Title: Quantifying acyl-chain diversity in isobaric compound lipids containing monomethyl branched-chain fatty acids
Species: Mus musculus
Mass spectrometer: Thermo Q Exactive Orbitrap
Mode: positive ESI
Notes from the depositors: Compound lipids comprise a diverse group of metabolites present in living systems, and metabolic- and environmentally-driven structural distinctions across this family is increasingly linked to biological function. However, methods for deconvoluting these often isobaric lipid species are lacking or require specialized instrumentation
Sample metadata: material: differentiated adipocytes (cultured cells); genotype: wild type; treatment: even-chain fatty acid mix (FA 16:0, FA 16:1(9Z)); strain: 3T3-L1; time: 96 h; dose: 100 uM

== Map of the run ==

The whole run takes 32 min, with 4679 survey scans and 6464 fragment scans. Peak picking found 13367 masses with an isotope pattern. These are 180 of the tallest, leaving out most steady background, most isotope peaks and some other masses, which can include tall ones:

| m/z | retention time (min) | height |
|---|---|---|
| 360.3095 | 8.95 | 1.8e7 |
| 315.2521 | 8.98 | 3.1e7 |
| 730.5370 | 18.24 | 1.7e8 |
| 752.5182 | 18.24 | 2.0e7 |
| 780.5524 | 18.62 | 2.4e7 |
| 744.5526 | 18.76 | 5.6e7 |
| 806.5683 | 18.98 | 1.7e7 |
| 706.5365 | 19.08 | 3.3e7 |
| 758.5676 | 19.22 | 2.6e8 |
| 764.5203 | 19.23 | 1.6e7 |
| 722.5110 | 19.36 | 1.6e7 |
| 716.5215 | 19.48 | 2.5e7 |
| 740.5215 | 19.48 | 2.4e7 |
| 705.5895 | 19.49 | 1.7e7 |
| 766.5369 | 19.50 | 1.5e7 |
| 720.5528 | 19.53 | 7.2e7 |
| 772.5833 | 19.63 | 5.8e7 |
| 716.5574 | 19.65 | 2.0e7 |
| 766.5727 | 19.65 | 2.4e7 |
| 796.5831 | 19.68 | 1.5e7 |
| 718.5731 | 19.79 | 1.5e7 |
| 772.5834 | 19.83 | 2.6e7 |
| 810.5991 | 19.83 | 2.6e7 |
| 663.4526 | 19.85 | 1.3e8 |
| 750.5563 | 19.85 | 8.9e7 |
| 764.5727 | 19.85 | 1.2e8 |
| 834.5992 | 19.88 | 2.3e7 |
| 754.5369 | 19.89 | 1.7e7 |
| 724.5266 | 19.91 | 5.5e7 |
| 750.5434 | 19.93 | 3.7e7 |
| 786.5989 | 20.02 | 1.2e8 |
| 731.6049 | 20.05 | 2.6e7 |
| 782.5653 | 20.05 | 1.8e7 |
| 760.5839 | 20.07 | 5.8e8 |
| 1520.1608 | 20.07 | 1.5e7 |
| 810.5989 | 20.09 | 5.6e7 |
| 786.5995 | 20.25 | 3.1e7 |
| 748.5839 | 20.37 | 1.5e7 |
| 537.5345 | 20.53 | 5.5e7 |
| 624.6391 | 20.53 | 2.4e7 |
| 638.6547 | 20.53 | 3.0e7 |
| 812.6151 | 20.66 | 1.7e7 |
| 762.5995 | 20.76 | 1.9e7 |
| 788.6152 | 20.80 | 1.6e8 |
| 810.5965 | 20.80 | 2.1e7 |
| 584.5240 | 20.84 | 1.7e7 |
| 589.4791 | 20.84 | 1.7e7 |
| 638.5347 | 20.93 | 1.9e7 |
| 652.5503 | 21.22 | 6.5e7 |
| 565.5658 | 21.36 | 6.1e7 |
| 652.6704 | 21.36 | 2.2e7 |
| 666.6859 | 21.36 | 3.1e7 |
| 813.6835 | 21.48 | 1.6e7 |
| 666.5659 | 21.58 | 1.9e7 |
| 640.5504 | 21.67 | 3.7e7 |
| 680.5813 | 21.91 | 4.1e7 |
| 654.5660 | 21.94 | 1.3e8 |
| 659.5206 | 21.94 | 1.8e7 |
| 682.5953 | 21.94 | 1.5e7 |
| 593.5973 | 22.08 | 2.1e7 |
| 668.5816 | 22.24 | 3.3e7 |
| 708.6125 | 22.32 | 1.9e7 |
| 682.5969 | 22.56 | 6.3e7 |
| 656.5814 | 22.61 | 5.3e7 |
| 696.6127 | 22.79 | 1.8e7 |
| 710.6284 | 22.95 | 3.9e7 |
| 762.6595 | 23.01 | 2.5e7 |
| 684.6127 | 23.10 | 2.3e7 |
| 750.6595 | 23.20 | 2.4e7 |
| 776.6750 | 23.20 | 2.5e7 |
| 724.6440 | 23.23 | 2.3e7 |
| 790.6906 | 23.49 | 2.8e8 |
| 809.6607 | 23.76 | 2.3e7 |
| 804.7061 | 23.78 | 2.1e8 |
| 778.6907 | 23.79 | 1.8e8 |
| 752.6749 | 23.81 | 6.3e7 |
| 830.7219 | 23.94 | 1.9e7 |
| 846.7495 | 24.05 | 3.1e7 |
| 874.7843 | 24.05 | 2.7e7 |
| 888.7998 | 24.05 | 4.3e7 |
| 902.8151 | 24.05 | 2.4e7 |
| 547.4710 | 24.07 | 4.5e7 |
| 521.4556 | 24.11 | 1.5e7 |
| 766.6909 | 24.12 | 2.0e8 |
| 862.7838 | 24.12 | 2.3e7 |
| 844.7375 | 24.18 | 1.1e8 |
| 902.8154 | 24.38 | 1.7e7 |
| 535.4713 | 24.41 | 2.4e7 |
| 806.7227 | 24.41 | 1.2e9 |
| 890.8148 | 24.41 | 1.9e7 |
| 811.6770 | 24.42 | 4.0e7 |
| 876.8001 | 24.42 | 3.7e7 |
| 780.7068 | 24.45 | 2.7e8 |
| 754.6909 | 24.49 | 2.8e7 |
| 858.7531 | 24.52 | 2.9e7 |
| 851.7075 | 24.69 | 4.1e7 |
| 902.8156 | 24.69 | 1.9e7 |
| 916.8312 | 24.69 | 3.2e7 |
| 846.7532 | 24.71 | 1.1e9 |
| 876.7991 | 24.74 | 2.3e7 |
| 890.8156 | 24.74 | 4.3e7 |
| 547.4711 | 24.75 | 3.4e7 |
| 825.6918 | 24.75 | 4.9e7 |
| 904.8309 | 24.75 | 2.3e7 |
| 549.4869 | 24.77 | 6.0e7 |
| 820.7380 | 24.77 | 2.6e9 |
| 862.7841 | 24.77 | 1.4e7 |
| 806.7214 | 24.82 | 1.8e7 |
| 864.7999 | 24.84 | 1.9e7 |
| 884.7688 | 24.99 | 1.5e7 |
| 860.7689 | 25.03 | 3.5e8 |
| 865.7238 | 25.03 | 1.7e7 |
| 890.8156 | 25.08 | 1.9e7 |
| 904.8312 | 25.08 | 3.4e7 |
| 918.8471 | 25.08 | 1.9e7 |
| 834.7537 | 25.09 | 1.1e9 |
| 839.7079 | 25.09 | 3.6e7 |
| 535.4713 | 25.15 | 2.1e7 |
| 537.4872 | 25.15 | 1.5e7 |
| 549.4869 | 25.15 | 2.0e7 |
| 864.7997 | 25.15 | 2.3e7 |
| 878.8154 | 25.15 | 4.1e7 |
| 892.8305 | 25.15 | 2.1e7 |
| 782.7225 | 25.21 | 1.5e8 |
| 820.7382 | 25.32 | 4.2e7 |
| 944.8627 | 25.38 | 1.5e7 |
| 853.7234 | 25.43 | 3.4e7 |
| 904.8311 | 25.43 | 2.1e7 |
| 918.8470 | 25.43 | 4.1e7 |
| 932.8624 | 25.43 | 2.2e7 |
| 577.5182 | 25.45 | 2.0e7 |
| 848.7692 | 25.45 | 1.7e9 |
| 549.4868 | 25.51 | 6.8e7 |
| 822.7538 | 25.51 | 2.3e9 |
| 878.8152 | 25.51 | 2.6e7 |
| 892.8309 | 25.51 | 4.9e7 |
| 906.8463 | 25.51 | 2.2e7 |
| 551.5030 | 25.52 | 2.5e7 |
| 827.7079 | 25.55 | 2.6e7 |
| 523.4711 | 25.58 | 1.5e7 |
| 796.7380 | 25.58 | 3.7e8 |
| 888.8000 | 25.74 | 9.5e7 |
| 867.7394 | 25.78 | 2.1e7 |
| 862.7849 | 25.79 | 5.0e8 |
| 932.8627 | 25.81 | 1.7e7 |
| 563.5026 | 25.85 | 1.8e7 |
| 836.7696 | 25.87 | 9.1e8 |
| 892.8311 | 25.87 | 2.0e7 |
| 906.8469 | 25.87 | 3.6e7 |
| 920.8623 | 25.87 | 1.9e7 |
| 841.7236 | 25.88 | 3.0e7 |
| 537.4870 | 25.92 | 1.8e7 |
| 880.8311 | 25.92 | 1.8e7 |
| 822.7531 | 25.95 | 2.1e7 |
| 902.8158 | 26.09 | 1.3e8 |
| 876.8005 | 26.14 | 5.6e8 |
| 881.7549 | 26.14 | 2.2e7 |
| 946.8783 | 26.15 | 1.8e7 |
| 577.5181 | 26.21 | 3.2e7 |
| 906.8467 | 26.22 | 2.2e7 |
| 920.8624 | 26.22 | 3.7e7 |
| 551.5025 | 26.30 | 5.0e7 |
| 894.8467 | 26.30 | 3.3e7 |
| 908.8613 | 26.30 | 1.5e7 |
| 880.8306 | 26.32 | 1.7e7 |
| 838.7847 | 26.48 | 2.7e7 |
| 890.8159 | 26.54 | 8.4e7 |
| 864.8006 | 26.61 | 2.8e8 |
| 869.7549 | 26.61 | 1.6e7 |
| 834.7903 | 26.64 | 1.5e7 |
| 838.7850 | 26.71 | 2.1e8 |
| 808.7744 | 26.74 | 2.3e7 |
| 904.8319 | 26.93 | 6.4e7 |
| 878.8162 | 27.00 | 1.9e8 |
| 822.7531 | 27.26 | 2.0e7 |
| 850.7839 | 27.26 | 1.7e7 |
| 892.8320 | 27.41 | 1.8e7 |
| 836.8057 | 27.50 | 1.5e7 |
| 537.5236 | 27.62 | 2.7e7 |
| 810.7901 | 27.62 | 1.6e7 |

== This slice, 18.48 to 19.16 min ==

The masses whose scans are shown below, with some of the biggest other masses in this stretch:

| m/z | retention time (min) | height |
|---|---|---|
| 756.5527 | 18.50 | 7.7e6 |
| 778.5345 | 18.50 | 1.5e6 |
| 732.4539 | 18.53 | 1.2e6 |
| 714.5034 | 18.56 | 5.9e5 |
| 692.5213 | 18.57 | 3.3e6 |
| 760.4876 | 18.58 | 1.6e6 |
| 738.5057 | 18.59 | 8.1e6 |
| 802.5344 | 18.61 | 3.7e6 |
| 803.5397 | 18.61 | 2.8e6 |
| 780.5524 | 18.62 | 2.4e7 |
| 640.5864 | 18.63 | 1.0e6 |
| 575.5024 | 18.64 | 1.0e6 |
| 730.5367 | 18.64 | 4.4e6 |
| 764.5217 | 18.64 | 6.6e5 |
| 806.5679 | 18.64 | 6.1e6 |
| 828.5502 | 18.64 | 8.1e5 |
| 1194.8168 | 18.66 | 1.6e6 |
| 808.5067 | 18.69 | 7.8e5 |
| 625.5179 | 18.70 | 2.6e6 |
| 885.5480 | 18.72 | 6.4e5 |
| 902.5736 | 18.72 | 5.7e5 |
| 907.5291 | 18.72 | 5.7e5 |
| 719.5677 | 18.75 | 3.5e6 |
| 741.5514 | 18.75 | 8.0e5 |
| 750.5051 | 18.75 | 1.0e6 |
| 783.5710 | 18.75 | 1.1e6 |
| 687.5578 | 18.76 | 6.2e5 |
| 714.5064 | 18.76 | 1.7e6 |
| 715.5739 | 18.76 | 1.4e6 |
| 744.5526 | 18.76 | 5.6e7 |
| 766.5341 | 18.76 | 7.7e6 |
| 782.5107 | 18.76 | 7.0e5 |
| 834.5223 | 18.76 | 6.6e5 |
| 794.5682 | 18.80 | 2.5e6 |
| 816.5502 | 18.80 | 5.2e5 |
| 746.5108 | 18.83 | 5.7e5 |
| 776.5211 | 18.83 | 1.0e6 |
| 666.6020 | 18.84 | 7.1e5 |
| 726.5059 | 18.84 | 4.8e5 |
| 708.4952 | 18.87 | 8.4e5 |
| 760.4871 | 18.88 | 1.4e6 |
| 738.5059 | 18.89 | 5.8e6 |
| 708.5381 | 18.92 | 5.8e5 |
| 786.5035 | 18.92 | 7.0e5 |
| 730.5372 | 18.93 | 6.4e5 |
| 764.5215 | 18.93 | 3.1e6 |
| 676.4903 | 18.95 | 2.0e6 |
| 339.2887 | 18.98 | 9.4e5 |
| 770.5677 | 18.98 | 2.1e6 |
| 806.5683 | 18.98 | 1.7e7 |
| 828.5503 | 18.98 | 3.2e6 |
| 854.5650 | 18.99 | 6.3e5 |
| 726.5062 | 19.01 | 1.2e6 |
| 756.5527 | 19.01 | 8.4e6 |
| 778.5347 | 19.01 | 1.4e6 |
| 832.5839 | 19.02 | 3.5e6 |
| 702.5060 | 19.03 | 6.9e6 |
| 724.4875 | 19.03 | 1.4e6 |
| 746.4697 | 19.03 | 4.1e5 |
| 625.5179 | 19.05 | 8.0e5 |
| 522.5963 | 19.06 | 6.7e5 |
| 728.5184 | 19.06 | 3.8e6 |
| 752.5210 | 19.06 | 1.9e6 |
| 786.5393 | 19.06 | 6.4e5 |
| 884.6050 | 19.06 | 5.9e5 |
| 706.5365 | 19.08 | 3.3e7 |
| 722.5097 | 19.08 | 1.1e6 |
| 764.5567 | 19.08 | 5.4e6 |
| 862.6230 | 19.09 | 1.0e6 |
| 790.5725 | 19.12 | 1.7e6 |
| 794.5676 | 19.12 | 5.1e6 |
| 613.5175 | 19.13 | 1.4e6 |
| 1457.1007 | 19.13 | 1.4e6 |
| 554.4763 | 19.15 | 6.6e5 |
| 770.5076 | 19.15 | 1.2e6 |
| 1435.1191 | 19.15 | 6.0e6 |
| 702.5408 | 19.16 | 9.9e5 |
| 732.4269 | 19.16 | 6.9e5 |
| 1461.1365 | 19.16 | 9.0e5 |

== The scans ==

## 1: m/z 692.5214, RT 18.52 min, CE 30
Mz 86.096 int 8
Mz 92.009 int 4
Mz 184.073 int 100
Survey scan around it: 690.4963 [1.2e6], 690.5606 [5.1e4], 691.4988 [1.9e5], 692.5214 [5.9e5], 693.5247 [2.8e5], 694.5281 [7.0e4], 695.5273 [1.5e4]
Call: PC 29:0, C37H74NO8P, [M+H]+; phosphatidylcholine by its class-specific fragments.
Peak formulas, by exact mass:
  184.073 C5H15NO4P+
  86.096 C5H12N+

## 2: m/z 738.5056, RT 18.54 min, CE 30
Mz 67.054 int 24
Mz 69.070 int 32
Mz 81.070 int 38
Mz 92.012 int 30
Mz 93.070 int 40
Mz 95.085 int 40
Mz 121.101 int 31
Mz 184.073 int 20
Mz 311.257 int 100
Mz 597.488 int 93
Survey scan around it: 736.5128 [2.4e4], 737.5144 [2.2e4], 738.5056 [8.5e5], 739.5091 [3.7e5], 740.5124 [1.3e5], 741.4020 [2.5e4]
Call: Ion formula C41H73NO8P+; adduct and structure open. Confidence 1.00. Class: Glycerophospholipids.
Peak formulas, by exact mass:
  597.488 C39H65O4+
  311.257 C19H35O3+
  184.073 C5H15NO4P+
  121.101 C9H13+
  95.085 C7H11+
  93.070 C7H9+
  81.070 C6H9+
  69.070 C5H9+
  67.054 C5H7+

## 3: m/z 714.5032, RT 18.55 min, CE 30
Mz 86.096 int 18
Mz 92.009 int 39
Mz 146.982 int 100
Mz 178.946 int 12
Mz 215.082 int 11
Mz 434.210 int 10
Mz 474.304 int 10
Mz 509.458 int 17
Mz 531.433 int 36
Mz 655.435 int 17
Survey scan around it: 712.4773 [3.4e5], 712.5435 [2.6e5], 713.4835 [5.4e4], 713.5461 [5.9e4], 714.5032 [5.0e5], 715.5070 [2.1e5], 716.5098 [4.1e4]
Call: Elutes with scan 1, and the two masses fit one molecule, C37H74NO8P, as [M+H]+ there and [M+Na]+ here. So this ion is probably C37H74NNaO8P+.
Peak formulas, by exact mass:
  509.458 C35H59NO+•
  146.982 C2H5NaO4P+
  86.096 C5H12N+

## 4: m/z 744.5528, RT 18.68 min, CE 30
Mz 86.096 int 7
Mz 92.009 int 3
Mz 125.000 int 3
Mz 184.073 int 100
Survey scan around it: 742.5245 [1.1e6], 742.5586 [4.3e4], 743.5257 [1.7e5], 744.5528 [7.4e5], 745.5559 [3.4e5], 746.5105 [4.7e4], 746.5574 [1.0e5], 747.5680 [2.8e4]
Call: Ion formula C41H79NO8P+; adduct and structure open. Confidence 1.00. Class: Glycerophospholipids.
Peak formulas, by exact mass:
  184.073 C5H15NO4P+
  86.096 C5H12N+

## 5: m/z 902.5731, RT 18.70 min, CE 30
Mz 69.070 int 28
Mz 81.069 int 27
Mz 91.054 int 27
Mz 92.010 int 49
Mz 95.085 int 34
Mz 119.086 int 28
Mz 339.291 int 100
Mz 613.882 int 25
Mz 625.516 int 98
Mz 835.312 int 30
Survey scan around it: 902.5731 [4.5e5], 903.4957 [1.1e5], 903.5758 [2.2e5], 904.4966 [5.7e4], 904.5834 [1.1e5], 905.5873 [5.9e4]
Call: Ion formula probably C47H85NO13P+. Confidence 0.51.
Peak formulas, by exact mass:
  339.291 C24H37N+•
  119.086 C9H11+
  95.085 C7H11+
  91.054 C7H7+
  81.069 C6H9+
  69.070 C5H9+

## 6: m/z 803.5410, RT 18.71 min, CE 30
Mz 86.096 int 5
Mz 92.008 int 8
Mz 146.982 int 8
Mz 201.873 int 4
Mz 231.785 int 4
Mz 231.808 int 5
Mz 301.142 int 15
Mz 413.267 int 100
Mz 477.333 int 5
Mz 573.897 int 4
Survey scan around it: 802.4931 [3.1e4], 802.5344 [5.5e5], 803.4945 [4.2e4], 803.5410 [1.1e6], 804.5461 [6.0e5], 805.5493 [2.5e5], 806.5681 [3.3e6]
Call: Ion formula probably C48H76NaO8+. Confidence 0.61.
Peak formulas, by exact mass:
  477.333 C30H46NaO3+
  413.267 C26H37O4+

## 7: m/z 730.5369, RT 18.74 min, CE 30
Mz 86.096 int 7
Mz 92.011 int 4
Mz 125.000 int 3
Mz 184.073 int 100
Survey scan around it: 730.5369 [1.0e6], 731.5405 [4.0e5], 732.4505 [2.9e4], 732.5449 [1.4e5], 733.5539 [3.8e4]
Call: PC 32:2, C40H76NO8P, [M+H]+; phosphatidylcholine by its class-specific fragments.
Peak formulas, by exact mass:
  184.073 C5H15NO4P+
  86.096 C5H12N+

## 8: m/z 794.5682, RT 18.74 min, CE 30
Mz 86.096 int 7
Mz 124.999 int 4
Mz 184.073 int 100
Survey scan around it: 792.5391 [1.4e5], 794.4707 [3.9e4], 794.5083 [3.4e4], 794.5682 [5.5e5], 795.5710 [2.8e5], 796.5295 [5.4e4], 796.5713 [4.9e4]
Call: Ion formula C45H81NO8P+; adduct and structure open. Confidence 1.00. Class: Glycerophospholipids.
Peak formulas, by exact mass:
  184.073 C5H15NO4P+
  86.096 C5H12N+

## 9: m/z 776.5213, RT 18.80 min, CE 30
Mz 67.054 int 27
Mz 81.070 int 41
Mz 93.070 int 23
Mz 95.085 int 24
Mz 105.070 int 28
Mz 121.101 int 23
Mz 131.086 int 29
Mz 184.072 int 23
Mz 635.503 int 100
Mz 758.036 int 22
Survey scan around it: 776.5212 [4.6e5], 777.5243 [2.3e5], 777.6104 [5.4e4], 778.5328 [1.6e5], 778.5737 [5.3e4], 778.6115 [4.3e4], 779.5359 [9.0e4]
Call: Ion formula C44H75NO8P+; adduct and structure open. Confidence 1.00.
Peak formulas, by exact mass:
  635.503 C42H67O4+
  184.072 C5H15NO4P+
  131.086 C10H11+
  121.101 C9H13+
  105.070 C8H9+
  95.085 C7H11+
  93.070 C7H9+
  81.070 C6H9+
  67.054 C5H7+

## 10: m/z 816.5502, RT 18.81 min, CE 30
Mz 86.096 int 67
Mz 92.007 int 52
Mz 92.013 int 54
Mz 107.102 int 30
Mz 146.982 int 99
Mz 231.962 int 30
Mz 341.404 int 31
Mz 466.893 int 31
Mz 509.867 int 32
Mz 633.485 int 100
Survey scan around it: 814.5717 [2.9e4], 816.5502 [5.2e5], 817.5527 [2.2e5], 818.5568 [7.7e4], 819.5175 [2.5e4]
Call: Ion formula probably C45H80NNaO8P+.
Peak formulas, by exact mass:
  231.962 C4H4NNaO7P+
  146.982 C2H5NaO4P+
  86.096 C5H12N+

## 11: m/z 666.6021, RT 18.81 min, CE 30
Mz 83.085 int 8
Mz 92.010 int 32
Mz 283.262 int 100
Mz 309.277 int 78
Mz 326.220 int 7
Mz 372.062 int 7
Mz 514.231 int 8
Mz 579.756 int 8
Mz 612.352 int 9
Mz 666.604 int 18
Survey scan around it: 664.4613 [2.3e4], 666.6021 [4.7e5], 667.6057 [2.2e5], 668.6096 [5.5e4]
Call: The ion is best explained as C41H80NO5+.
Peak formulas, by exact mass:
  666.604 precursor
  309.277 C20H37O2+
  283.262 C18H35O2+
  83.085 C6H11+

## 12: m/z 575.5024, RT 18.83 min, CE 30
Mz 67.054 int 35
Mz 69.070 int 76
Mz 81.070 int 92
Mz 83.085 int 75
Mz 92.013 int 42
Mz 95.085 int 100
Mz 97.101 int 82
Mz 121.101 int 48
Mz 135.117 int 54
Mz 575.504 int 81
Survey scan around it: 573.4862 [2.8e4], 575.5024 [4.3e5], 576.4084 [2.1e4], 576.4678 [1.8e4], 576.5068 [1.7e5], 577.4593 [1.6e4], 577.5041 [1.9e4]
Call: Ion formula C37H67O4+; adduct and structure open. Confidence 0.99.
Peak formulas, by exact mass:
  575.504 precursor
  135.117 C10H15+
  121.101 C9H13+
  97.101 C7H13+
  95.085 C7H11+
  83.085 C6H11+
  81.070 C6H9+
  69.070 C5H9+
  67.054 C5H7+

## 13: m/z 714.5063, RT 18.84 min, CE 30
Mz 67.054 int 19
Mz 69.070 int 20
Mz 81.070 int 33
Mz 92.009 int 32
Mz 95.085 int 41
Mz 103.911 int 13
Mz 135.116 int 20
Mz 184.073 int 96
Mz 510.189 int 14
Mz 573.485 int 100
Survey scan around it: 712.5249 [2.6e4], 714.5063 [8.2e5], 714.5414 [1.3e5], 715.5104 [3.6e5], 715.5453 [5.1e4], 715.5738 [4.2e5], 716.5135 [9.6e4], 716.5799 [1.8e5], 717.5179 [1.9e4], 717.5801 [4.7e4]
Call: Ion formula C39H73NO8P+; adduct and structure open. Confidence 0.99.
Peak formulas, by exact mass:
  573.485 C37H65O4+
  184.073 C5H15NO4P+
  135.116 C10H15+
  95.085 C7H11+
  81.070 C6H9+
  69.070 C5H9+
  67.054 C5H7+

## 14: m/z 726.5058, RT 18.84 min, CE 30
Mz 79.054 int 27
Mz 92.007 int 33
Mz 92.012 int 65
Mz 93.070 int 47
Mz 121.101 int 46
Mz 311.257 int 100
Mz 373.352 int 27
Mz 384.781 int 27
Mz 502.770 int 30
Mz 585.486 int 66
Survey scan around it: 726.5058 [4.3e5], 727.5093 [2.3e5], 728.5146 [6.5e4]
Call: PE 35:4, C40H72NO8P, [M+H]+; phosphatidylethanolamine by its class-specific fragments.
Peak formulas, by exact mass:
  585.486 C38H65O4+
  311.257 C19H35O3+
  121.101 C9H13+
  93.070 C7H9+
  79.054 C6H7+

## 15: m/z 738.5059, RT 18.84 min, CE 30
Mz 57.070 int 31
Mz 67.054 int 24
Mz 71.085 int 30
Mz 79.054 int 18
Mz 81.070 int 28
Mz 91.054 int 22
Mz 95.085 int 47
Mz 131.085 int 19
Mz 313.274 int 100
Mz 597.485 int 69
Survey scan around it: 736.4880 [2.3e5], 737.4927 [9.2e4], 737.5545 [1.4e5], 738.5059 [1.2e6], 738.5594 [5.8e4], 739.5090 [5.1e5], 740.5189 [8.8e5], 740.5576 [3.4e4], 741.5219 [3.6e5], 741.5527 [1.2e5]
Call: Fragments are those of a phosphatidylethanolamine. Mass fits PE 36:5, C41H72NO8P, as [M+H]+.
Peak formulas, by exact mass:
  597.485 C39H65O4+
  313.274 C19H37O3+
  131.085 C10H11+
  95.085 C7H11+
  91.054 C7H7+
  81.070 C6H9+
  79.054 C6H7+
  71.085 C5H11+
  67.054 C5H7+
  57.070 C4H9+

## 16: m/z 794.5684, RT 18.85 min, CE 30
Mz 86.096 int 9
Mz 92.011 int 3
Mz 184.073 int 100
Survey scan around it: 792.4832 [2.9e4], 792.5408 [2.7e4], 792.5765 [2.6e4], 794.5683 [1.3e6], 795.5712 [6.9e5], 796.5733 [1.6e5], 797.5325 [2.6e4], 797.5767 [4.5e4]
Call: Ion formula C45H81NO8P+; adduct and structure open. Confidence 1.00.
Peak formulas, by exact mass:
  184.073 C5H15NO4P+
  86.096 C5H12N+

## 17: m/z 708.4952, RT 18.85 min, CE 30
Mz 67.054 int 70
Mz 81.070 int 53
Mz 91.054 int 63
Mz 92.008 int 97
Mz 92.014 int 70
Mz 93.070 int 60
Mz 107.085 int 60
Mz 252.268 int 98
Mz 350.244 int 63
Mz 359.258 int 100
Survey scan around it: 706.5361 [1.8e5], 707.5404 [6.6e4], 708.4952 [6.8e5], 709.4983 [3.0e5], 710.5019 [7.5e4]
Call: Ion formula C40H71NO7P+; adduct and structure open. Confidence 0.96. Class: Glycerophospholipids.
Peak formulas, by exact mass:
  359.258 C23H35O3+
  350.244 C17H37NO4P+
  252.268 C17H34N+
  107.085 C8H11+
  93.070 C7H9+
  91.054 C7H7+
  81.070 C6H9+
  67.054 C5H7+

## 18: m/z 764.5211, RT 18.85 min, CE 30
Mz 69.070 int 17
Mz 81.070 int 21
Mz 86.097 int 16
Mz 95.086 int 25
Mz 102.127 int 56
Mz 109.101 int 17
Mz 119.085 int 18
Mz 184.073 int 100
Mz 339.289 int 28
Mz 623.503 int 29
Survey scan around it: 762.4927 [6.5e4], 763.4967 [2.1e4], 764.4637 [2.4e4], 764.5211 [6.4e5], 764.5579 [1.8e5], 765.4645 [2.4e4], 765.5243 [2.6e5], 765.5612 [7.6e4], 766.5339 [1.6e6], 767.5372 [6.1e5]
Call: Ion formula C43H75NO8P+; adduct and structure open. A better scan would help confirm this. Confidence 0.97.
Peak formulas, by exact mass:
  623.503 C41H67O4+
  339.289 C21H39O3+
  184.073 C5H15NO4P+
  119.085 C9H11+
  109.101 C8H13+
  102.127 C6H16N+
  95.086 C7H11+
  86.097 C5H12N+
  81.070 C6H9+
  69.070 C5H9+

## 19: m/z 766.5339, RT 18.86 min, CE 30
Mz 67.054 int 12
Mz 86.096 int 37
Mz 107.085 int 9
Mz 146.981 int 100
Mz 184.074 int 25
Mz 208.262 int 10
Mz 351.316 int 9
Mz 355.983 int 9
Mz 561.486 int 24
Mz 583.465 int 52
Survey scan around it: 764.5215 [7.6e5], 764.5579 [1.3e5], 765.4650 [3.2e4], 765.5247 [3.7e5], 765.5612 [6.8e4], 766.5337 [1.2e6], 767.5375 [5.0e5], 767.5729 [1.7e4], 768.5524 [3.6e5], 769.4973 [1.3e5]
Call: Elutes with scan 4, and together they fit one molecule, C41H78NO8P, as [M+H]+ there and [M+Na]+ here. That would make the ion C41H78NNaO8P+.
Peak formulas, by exact mass:
  146.981 C2H5NaO4P+
  107.085 C8H11+
  86.096 C5H12N+
  67.054 C5H7+

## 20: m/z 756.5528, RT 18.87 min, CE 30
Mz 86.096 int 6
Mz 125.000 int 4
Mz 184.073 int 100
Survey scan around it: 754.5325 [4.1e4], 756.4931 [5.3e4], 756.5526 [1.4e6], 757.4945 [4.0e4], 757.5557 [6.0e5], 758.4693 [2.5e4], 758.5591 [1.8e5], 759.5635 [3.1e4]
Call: PC 34:3, C42H78NO8P, [M+H]+; phosphatidylcholine by its class-specific fragments.
Peak formulas, by exact mass:
  184.073 C5H15NO4P+
  86.096 C5H12N+

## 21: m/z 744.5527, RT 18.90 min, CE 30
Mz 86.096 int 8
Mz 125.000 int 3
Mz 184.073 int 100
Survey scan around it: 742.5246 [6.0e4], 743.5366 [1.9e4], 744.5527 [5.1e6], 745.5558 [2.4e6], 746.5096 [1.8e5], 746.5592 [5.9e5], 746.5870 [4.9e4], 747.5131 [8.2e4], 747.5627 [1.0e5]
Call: C41H79NO8P+; most likely C41H78NO8P as [M+H]+. No structure assigned. Confidence 1.00.
Peak formulas, by exact mass:
  184.073 C5H15NO4P+
  86.096 C5H12N+

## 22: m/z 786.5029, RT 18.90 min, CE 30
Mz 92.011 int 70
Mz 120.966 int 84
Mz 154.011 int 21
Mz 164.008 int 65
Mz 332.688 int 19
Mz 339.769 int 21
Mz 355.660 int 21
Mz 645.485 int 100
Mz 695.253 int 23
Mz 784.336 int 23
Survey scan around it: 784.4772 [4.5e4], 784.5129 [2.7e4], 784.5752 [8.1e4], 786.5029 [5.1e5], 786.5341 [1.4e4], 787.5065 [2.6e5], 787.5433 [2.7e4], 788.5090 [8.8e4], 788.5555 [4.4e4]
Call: [M+Na]+ of PE 38:6, C43H74NO8P. This ion alone may not settle the call. Confidence 0.91.
Peak formulas, by exact mass:
  164.008 C2H8NNaO4P+
  154.011 C4H5NNaO4+
  92.011 C3H3NNaO+

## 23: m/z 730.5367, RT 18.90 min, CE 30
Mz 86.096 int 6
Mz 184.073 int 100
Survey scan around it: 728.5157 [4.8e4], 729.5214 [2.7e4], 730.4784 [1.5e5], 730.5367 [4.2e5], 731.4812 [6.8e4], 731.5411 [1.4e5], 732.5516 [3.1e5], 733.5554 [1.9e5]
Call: C40H77NO8P+; most likely C40H76NO8P as [M+H]+. No structure assigned. Confidence 0.90.
Peak formulas, by exact mass:
  184.073 C5H15NO4P+
  86.096 C5H12N+

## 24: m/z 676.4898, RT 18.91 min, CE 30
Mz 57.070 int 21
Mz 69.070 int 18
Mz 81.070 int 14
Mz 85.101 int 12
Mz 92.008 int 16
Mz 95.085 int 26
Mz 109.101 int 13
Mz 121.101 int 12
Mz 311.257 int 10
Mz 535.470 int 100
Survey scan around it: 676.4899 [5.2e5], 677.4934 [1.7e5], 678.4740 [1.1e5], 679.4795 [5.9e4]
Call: Ion formula C36H71NO8P+; adduct and structure open. Confidence 1.00.
Peak formulas, by exact mass:
  535.470 C34H63O4+
  311.257 C19H35O3+
  121.101 C9H13+
  109.101 C8H13+
  95.085 C7H11+
  85.101 C6H13+
  81.070 C6H9+
  69.070 C5H9+
  57.070 C4H9+

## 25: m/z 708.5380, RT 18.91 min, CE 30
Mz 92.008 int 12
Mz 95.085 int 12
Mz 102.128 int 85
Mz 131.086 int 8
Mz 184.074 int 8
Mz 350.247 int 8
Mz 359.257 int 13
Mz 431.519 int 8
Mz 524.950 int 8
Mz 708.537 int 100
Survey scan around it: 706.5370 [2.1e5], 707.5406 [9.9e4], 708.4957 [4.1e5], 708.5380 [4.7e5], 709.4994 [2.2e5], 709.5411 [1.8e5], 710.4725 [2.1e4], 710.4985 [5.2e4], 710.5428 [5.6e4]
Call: [M+Na]+ of HexCer 33:1;O2, C39H75NO8. This ion alone may not settle the call. Confidence 0.91.
Peak formulas, by exact mass:
  708.537 precursor
  359.257 C23H35O3+
  350.247 C24H32NO+
  131.086 C10H11+
  102.128 C6H16N+
  95.085 C7H11+

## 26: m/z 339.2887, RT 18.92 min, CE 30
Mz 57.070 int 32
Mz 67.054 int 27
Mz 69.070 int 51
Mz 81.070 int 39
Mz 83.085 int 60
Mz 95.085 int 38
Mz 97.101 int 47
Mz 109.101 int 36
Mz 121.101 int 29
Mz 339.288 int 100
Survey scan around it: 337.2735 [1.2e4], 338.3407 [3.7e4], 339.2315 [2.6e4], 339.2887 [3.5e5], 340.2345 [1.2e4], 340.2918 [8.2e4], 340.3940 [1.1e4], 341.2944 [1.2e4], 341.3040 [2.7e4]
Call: Ion formula C21H39O3+; adduct and structure open. Confidence 1.00.
Peak formulas, by exact mass:
  339.288 precursor
  121.101 C9H13+
  109.101 C8H13+
  97.101 C7H13+
  95.085 C7H11+
  83.085 C6H11+
  81.070 C6H9+
  69.070 C5H9+
  67.054 C5H7+
  57.070 C4H9+

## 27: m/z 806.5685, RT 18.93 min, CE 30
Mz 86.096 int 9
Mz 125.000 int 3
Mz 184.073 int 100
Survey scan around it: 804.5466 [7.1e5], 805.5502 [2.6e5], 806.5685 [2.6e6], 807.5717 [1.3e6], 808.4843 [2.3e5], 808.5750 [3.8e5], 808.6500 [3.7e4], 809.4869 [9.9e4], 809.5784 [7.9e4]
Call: Lipid: PC 38:6 (C46H80NO8P, [M+H]+).
Peak formulas, by exact mass:
  184.073 C5H15NO4P+
  86.096 C5H12N+

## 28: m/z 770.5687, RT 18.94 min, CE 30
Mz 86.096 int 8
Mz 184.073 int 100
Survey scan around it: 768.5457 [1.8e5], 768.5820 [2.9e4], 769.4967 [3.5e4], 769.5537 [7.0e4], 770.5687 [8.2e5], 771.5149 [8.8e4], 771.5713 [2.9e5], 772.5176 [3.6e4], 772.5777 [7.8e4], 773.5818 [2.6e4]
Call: Ion formula C43H81NO8P+; adduct and structure open. Confidence 1.00.
Peak formulas, by exact mass:
  184.073 C5H15NO4P+
  86.096 C5H12N+

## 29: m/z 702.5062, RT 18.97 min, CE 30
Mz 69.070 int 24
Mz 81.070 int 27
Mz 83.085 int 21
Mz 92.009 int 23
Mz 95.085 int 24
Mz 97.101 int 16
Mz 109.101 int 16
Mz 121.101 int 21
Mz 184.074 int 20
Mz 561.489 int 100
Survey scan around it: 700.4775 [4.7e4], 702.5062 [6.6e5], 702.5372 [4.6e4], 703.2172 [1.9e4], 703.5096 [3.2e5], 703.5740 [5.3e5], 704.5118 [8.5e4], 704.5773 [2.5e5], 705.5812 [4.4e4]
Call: Ion formula C38H73NO8P+; adduct and structure open. Confidence 1.00. Class: Glycerophospholipids.
Peak formulas, by exact mass:
  184.074 C5H15NO4P+
  121.101 C9H13+
  109.101 C8H13+
  97.101 C7H13+
  95.085 C7H11+
  83.085 C6H11+
  81.070 C6H9+
  69.070 C5H9+

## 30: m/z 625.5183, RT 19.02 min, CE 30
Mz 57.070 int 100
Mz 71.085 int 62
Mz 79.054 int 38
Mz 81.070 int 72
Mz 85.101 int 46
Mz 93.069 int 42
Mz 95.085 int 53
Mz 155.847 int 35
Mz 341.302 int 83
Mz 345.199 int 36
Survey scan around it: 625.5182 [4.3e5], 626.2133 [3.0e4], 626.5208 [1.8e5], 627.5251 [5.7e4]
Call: Ion formula probably C41H69O4+. Confidence 0.69.
Peak formulas, by exact mass:
  95.085 C7H11+
  93.069 C7H9+
  85.101 C6H13+
  81.070 C6H9+
  79.054 C6H7+
  71.085 C5H11+
  57.070 C4H9+

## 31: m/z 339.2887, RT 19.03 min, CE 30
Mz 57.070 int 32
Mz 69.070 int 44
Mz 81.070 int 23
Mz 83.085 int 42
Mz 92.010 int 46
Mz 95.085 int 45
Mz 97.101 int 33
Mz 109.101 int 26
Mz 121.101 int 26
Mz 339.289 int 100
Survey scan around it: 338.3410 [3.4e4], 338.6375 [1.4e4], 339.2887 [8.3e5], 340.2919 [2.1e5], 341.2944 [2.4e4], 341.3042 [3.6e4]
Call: Ion formula C21H39O3+; adduct and structure open. Confidence 1.00.
Peak formulas, by exact mass:
  339.289 precursor
  121.101 C9H13+
  109.101 C8H13+
  97.101 C7H13+
  95.085 C7H11+
  83.085 C6H11+
  81.070 C6H9+
  69.070 C5H9+
  57.070 C4H9+

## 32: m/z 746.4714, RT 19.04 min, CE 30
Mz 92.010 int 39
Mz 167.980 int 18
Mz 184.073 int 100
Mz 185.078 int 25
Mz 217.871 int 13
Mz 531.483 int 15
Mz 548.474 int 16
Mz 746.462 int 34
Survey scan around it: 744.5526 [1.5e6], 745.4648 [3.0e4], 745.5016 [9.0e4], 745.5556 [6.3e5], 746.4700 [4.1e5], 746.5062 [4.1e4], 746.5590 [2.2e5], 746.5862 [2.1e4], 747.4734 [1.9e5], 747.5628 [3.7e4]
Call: Comes out with scan 29, and the two masses fit one molecule, C38H72NO8P, as [M+H]+ there and [M+2Na-H]+ here. From this scan alone: Tentative formulas, best first: C40H70NNaO8P+, score 0.62. Top candidate: [M+Na]+ of C40H70NO8P. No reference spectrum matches.

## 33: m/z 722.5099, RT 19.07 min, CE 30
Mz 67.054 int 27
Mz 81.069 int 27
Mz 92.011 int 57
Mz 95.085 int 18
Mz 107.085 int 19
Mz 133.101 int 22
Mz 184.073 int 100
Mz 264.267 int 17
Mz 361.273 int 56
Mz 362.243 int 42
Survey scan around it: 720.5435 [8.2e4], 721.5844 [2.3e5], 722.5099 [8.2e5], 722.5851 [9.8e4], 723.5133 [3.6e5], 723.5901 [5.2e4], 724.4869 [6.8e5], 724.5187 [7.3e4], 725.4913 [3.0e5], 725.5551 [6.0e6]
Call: Ion formula probably C41H73NO7P+. Confidence 0.80.
Peak formulas, by exact mass:
  362.243 C22H34O4+•
  361.273 C23H37O3+
  264.267 C18H34N+
  184.073 C5H15NO4P+
  133.101 C10H13+
  107.085 C8H11+
  95.085 C7H11+
  81.069 C6H9+
  67.054 C5H7+

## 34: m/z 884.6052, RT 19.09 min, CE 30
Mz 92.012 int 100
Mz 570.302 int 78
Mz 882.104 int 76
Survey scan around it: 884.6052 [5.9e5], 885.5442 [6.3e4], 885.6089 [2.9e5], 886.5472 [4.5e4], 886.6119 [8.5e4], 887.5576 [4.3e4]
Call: Ion formula C46H87NNaO13+; adduct and structure open. This ion alone may not settle the call.

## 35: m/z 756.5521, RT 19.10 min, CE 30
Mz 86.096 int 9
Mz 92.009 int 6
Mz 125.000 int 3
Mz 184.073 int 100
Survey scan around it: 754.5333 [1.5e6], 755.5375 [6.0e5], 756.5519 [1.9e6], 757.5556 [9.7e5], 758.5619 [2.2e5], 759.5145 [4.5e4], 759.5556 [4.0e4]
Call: C42H79NO8P+; most likely C42H78NO8P as [M+H]+. No structure assigned. Confidence 0.92.
Peak formulas, by exact mass:
  184.073 C5H15NO4P+
  86.096 C5H12N+

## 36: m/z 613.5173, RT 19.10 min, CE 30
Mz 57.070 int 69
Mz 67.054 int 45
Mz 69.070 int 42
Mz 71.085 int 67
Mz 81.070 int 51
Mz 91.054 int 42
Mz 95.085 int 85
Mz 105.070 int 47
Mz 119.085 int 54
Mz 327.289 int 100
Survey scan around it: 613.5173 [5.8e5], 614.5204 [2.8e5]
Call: Ion formula probably C40H69O4+.
Peak formulas, by exact mass:
  327.289 C20H39O3+
  119.085 C9H11+
  105.070 C8H9+
  95.085 C7H11+
  91.054 C7H7+
  81.070 C6H9+
  71.085 C5H11+
  69.070 C5H9+
  67.054 C5H7+
  57.070 C4H9+

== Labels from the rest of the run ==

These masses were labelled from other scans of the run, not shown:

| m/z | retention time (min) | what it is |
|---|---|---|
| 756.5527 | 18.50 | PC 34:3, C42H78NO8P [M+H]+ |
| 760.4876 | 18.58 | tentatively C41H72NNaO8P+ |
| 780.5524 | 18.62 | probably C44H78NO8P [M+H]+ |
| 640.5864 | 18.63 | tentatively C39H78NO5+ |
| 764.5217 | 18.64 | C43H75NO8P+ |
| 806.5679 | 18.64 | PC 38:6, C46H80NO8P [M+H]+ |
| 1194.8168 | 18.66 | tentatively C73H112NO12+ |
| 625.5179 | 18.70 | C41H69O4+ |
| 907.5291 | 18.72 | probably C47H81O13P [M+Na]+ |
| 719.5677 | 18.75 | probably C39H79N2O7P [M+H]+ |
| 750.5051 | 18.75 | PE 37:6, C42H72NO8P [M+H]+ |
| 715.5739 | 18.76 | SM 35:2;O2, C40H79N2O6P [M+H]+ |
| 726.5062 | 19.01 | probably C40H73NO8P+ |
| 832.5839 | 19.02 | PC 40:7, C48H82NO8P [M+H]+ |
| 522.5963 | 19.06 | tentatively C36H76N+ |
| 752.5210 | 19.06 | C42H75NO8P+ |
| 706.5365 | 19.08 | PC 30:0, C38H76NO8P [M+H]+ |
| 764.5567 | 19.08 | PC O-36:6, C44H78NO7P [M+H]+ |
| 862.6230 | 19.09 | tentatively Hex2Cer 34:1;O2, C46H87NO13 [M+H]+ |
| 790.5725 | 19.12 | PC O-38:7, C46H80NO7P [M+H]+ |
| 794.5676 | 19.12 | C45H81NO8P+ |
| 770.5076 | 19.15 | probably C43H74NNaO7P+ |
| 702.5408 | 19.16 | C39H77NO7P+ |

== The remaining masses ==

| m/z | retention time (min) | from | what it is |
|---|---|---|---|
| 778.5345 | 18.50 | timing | probably [M+Na]+ of the molecule that gives 756.5527 (PC 34:3) |
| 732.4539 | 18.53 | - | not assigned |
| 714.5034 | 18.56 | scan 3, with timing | probably [M+Na]+ of the molecule that gives 692.5213 (PC 29:0) |
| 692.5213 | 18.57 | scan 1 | PC 29:0, C37H74NO8P [M+H]+ |
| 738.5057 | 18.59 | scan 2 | C41H73NO8P+ |
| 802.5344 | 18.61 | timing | probably [M+Na]+ of the molecule that gives 780.5524 (C44H78NO8P) |
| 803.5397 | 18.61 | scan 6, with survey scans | probably an isotope peak of 802.5344, and not the ion that its scan alone suggests |
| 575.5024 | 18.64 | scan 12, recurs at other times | C37H67O4+ (perhaps background, or a peak's tail) |
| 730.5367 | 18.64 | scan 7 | PC 32:2, C40H76NO8P [M+H]+ |
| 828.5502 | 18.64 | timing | probably [M+Na]+ of the molecule that gives 806.5679 (PC 38:6) |
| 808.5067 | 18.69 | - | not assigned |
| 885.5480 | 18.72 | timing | probably [M+H]+ of the molecule that gives 907.5291 (C47H81O13P) |
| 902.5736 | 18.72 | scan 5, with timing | probably [M+NH4]+ of the molecule that gives 907.5291 (C47H81O13P) |
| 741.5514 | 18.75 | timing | probably [M+Na]+ of the molecule that gives 719.5677 (C39H79N2O7P) |
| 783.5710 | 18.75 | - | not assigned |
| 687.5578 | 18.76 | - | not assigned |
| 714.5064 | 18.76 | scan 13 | C39H73NO8P+ |
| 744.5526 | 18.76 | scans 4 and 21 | probably C41H78NO8P [M+H]+ |
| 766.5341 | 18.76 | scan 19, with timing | probably [M+Na]+ of the molecule that gives 744.5526 (C41H78NO8P) |
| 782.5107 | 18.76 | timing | probably [M+K]+ of the molecule that gives 744.5526 (C41H78NO8P) |
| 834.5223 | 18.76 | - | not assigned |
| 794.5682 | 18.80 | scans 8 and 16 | C45H81NO8P+ |
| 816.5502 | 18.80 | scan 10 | tentatively C45H80NNaO8P+ |
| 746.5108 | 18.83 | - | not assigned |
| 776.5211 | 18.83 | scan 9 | C44H75NO8P+ |
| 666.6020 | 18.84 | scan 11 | C41H80NO5+ |
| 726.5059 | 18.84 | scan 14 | PE 35:4, C40H72NO8P [M+H]+ |
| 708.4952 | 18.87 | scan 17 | C40H71NO7P+ |
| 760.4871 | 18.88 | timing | probably [M+Na]+ of the molecule that gives 738.5059 (PE 36:5) |
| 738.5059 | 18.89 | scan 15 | PE 36:5, C41H72NO8P [M+H]+ |
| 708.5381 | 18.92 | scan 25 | likely HexCer 33:1;O2, C39H75NO8 [M+Na]+ |
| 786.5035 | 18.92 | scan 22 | likely PE 38:6, C43H74NO8P [M+Na]+ |
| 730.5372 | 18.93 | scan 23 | probably C40H76NO8P [M+H]+ |
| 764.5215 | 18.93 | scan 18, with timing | probably [M+H]+ of the molecule that gives 786.5035 (likely PE 38:6) |
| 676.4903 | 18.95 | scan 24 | C36H71NO8P+ |
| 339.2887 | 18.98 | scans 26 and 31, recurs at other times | C21H39O3+ (perhaps background, or a peak's tail) |
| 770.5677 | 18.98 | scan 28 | C43H81NO8P+ |
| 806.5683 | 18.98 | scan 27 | PC 38:6, C46H80NO8P [M+H]+ |
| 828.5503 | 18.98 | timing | probably [M+Na]+ of the molecule that gives 806.5683 (PC 38:6) |
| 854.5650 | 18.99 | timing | probably [M+Na]+ of the molecule that gives 832.5839 (PC 40:7) |
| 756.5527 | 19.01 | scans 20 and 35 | PC 34:3, C42H78NO8P [M+H]+ |
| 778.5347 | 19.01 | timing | probably [M+Na]+ of the molecule that gives 756.5527 (PC 34:3) |
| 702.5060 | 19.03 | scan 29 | C38H73NO8P+, which with 724.4875 and 746.4697 fits [M+H]+ of C38H72NO8P |
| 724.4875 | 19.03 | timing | probably [M+Na]+ of the molecule that gives 702.5060 (C38H72NO8P) |
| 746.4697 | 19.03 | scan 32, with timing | probably [M+2Na-H]+ of the molecule that gives 702.5060 (C38H72NO8P) |
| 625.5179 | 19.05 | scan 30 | tentatively C41H69O4+ |
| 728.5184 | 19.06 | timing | probably [M+Na]+ of the molecule that gives 706.5365 (PC 30:0) |
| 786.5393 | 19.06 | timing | probably [M+Na]+ of the molecule that gives 764.5567 (PC O-36:6) |
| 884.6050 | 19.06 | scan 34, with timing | probably [M+Na]+ of the molecule that gives 862.6230 (tentatively Hex2Cer 34:1;O2) |
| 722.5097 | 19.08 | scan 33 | tentatively C41H73NO7P+ |
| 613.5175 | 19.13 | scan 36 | tentatively C40H69O4+ |
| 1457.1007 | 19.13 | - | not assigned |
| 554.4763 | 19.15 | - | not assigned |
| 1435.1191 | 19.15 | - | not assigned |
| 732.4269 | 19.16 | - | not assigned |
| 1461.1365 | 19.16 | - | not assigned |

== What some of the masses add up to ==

- At 18.50 min, 2 masses probably come from one molecule, PC 34:3 (C42H78NO8P): 756.5527 [M+H]+ and 778.5345 [M+Na]+.
- At 18.57 min, 2 masses probably come from one molecule, PC 29:0 (C37H74NO8P): 692.5213 [M+H]+ and 714.5034 [M+Na]+.
- At 18.62 min, 2 masses probably come from one molecule, C44H78NO8P: 780.5524 [M+H]+ and 802.5344 [M+Na]+.
- At 18.64 min, 2 masses probably come from one molecule, PC 38:6 (C46H80NO8P): 806.5679 [M+H]+ and 828.5502 [M+Na]+.
- At 18.72 min, 3 masses probably come from one molecule, C47H81O13P: 907.5291 [M+Na]+, 885.5480 [M+H]+ and 902.5736 [M+NH4]+.
- At 18.75 min, 2 masses probably come from one molecule, C39H79N2O7P: 719.5677 [M+H]+ and 741.5514 [M+Na]+.
- At 18.76 min, 3 masses probably come from one molecule, C41H78NO8P: 744.5526 [M+H]+, 766.5341 [M+Na]+ and 782.5107 [M+K]+.
- At 18.89 min, 2 masses probably come from one molecule, PE 36:5 (C41H72NO8P): 738.5059 [M+H]+ and 760.4871 [M+Na]+.
- At 18.92 min, 2 masses probably come from one molecule, likely PE 38:6 (C43H74NO8P): 786.5035 [M+Na]+ and 764.5215 [M+H]+.
- At 18.98 min, 2 masses probably come from one molecule, PC 38:6 (C46H80NO8P): 806.5683 [M+H]+ and 828.5503 [M+Na]+.
- At 19.01 min, 2 masses probably come from one molecule, PC 34:3 (C42H78NO8P): 756.5527 [M+H]+ and 778.5347 [M+Na]+.
- At 19.02 min, 2 masses probably come from one molecule, PC 40:7 (C48H82NO8P): 832.5839 [M+H]+ and 854.5650 [M+Na]+.
- At 19.03 min, 3 masses probably come from one molecule, C38H72NO8P: 702.5060 [M+H]+, 724.4875 [M+Na]+ and 746.4697 [M+2Na-H]+.
- At 19.08 min, 2 masses probably come from one molecule, PC 30:0 (C38H76NO8P): 706.5365 [M+H]+ and 728.5184 [M+Na]+.
- At 19.08 min, 2 masses probably come from one molecule, PC O-36:6 (C44H78NO7P): 764.5567 [M+H]+ and 786.5393 [M+Na]+.
- At 19.09 min, 2 masses probably come from one molecule, tentatively Hex2Cer 34:1;O2 (C46H87NO13): 862.6230 [M+H]+ and 884.6050 [M+Na]+.